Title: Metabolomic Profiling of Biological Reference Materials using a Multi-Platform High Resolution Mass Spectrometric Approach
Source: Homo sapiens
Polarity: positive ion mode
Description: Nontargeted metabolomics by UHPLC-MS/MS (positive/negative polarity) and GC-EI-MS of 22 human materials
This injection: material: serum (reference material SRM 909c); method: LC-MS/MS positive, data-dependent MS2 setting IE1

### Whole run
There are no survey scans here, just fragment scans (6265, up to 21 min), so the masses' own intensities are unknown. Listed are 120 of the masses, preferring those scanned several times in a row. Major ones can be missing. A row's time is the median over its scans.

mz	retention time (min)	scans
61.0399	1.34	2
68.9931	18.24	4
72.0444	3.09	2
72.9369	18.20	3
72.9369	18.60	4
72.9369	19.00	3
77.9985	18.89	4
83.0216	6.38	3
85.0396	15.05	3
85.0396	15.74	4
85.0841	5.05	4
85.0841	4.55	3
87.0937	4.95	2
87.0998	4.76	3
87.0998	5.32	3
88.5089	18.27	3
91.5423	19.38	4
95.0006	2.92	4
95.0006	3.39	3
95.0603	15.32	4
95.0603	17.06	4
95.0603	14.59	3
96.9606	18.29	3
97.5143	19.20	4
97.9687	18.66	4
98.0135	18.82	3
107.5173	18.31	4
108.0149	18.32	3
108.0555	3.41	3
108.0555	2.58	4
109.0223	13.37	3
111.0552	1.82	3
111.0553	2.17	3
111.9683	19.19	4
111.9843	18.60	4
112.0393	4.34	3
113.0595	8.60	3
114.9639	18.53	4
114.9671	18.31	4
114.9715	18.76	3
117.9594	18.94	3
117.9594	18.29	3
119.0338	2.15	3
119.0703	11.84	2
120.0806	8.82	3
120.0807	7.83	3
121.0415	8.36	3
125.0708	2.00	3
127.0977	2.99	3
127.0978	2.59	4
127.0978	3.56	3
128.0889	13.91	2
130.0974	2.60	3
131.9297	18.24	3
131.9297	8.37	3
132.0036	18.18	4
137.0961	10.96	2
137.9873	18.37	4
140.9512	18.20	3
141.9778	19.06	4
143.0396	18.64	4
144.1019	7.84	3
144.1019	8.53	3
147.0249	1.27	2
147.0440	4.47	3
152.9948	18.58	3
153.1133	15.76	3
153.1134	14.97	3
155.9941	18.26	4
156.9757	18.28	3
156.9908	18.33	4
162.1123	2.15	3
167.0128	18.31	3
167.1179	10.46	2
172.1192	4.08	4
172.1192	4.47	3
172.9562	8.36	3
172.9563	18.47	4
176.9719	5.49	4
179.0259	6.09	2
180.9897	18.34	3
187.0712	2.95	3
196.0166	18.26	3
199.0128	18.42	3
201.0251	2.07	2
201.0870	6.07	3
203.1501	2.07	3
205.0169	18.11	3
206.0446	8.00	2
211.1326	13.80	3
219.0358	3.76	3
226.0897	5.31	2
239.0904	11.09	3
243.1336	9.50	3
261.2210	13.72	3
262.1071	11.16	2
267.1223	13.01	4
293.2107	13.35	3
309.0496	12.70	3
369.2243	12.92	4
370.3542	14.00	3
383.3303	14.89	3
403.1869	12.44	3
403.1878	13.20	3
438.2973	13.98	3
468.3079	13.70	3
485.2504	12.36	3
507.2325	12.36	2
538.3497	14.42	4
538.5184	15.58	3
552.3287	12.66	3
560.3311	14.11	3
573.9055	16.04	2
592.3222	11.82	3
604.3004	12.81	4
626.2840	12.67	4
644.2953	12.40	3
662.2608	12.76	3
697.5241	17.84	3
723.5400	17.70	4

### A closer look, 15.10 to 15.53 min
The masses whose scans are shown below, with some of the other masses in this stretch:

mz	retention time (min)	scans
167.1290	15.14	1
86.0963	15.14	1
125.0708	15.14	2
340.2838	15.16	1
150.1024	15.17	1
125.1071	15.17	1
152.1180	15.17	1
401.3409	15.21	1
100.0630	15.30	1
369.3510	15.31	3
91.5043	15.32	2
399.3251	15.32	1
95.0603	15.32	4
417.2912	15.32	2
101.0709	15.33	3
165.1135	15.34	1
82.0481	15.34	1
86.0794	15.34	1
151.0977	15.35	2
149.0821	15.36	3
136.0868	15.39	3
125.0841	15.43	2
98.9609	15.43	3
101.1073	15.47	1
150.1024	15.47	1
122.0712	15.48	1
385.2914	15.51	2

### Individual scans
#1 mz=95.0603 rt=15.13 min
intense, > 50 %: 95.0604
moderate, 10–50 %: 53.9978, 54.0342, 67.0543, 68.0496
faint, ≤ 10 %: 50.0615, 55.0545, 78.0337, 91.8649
The ion is C5H7N2+. Estimated probability 1.00.

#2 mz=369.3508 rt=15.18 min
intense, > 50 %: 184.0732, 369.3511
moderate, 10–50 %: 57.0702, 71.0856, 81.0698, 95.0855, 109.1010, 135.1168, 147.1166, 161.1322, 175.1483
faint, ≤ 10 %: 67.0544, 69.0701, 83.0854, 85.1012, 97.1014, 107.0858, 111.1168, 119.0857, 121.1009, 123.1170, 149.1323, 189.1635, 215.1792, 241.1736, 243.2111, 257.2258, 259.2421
Low-mass fragments fit 161.1322 C12H17+, 147.1166 C11H15+, 135.1168 C10H15+, 109.1010 C8H13+, 95.0855 C7H11+. No confident formula. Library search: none.

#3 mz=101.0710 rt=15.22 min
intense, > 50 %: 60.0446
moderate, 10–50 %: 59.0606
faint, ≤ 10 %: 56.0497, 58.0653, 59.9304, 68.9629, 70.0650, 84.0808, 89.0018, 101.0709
The ion is C4H9N2O+. Estimated probability 1.00.

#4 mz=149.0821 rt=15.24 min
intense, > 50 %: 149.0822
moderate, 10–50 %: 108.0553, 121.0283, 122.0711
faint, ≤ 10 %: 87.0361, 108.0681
The ion is C7H9N4+. Estimated probability 0.99.

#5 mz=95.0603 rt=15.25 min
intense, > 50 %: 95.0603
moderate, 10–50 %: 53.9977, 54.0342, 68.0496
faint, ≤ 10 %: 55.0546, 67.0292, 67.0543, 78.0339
The ion is C5H7N2+. Estimated probability 1.00.

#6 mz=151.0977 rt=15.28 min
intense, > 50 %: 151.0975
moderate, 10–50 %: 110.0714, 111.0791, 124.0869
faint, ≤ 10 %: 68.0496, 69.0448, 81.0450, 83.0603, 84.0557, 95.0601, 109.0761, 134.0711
The ion is C7H11N4+. Estimated probability 1.00.

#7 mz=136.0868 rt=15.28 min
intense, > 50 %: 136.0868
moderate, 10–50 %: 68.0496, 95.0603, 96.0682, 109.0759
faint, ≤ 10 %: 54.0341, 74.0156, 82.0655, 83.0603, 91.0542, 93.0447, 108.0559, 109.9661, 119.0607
The ion is C7H10N3+. Estimated probability 1.00.

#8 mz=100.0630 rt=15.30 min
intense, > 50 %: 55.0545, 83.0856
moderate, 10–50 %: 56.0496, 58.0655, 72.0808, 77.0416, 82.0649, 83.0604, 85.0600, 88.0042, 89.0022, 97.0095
Low-mass fragments fit 83.0604 C4H7N2+, 58.0655 C3H8N+, 56.0496 C3H6N+, 55.0545 C4H7+. No confident formula. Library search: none.

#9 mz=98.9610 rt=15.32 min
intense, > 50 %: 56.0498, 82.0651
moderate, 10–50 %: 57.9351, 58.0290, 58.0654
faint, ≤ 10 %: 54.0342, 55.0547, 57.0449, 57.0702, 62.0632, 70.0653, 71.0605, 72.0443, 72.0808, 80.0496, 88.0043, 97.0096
No confident formula. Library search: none.

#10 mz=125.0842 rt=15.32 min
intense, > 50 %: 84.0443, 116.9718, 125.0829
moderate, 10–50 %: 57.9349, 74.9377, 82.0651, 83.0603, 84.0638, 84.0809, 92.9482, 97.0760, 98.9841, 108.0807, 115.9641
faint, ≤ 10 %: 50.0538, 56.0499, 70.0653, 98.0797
Low-mass fragments fit 108.0807 C7H10N+, 84.0809 C5H10N+, 84.0443 C4H6NO+, 82.0651 C5H8N+, 70.0653 C4H8N+. Often a marker: 84.0809 (lysine or pipecolate immonium), 84.0443 (glutamate or glutamine fragment); isomers are possible. No confident formula. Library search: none.

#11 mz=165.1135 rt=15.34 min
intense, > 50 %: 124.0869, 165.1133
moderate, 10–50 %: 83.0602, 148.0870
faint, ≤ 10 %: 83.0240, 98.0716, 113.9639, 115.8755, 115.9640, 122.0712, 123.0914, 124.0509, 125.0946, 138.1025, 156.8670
Neutral losses: NH3 to 148.0870. The ion is C8H13N4+. This scan alone may not settle the call. Estimated probability 0.93.

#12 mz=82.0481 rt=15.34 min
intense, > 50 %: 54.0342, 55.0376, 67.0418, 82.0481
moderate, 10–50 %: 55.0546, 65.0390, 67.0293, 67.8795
Neutral losses: HCN to 55.0376. The ion is C4H5N2+. What was isolated is the M+1 isotope of that ion.

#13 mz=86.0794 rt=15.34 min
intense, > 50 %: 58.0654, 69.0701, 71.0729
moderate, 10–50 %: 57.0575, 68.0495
The ion is C4H9N2+. What was isolated is the M+1 isotope of that ion. Estimated probability 0.98.

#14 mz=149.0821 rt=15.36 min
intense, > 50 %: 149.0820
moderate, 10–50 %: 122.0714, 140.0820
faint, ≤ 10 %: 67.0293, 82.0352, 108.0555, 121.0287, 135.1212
The ion is C7H9N4+. Estimated probability 1.00.

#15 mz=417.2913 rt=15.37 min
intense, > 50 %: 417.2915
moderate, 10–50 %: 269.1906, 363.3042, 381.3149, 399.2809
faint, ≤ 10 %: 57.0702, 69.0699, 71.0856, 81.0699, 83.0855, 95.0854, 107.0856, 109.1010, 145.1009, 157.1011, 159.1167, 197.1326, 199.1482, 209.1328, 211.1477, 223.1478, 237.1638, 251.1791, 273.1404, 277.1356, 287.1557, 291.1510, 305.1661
Neutral losses: H2O to 399.2809, HCl to 381.3149. Likely formula C27H45ClO3 ([M+H-2H2O]+, ion C27H42ClO+). Estimated probability 0.76. Class: Steroids and steroid derivatives.

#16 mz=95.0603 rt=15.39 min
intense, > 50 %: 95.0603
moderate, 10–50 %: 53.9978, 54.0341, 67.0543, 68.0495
The ion is C5H7N2+. Estimated probability 1.00.

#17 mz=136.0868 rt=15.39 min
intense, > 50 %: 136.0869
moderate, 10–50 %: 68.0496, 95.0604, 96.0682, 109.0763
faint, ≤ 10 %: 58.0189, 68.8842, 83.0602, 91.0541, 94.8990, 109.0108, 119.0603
The ion is C7H10N3+. Estimated probability 1.00.

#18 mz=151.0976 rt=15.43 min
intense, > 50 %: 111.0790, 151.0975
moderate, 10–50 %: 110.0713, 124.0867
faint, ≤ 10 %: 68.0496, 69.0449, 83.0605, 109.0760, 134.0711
The ion is C7H11N4+. Estimated probability 0.99.

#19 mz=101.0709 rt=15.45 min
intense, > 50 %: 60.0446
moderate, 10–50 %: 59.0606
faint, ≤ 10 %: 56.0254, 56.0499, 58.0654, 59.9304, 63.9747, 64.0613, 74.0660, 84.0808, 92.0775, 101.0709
The ion is C4H9N2O+. Estimated probability 1.00.

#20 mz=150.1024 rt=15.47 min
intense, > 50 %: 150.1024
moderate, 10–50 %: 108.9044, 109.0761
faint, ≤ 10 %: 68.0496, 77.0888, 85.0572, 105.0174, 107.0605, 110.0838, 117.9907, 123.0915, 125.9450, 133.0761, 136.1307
Neutral losses: NH3 to 133.0761, HCN to 123.0915. Best ion formula, uncertain: C8H12N3+. This scan alone may not settle the call.

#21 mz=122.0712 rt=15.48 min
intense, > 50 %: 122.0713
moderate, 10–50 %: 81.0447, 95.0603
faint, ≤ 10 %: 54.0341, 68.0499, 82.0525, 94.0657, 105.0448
The ion is C6H8N3+. Estimated probability 1.00.

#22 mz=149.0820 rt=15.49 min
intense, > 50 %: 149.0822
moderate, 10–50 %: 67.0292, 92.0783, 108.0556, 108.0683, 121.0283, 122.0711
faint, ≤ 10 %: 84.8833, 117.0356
The ion is C7H9N4+. Estimated probability 1.00.

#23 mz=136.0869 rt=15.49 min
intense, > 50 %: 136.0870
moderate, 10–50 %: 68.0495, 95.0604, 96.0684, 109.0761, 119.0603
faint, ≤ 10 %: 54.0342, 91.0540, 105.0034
The ion is C7H10N3+. Estimated probability 1.00.

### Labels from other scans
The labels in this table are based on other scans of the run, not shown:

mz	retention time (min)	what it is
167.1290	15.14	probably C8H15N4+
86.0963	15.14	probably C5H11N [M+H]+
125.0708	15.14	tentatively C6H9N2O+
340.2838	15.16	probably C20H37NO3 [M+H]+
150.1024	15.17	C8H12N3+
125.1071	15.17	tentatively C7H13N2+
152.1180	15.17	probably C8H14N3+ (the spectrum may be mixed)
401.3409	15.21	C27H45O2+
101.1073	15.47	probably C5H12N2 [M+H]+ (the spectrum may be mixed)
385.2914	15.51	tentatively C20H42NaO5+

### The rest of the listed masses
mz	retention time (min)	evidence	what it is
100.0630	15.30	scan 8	unknown
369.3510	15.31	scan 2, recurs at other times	unknown (perhaps background, or a peak's tail)
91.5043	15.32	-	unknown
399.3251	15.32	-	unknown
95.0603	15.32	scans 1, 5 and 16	C5H7N2+
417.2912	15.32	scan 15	probably C27H45ClO3 [M+H-2H2O]+
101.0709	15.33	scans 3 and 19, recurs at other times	C4H9N2O+ (perhaps background, or a peak's tail)
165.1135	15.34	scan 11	probably C8H13N4+
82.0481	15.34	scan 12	perhaps an isotope peak of C4H5N2+
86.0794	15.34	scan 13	perhaps an isotope peak of C4H9N2+
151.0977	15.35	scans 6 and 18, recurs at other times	C7H11N4+ (perhaps background, or a peak's tail)
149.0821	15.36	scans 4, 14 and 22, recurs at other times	C7H9N4+ (perhaps background, or a peak's tail)
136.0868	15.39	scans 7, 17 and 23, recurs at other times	C7H10N3+ (perhaps background, or a peak's tail)
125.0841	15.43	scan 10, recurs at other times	unknown (perhaps background, or a peak's tail)
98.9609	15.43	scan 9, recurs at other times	unknown (perhaps background, or a peak's tail)
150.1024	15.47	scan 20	tentatively C8H12N3+
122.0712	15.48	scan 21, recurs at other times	C6H8N3+ (perhaps background, or a peak's tail)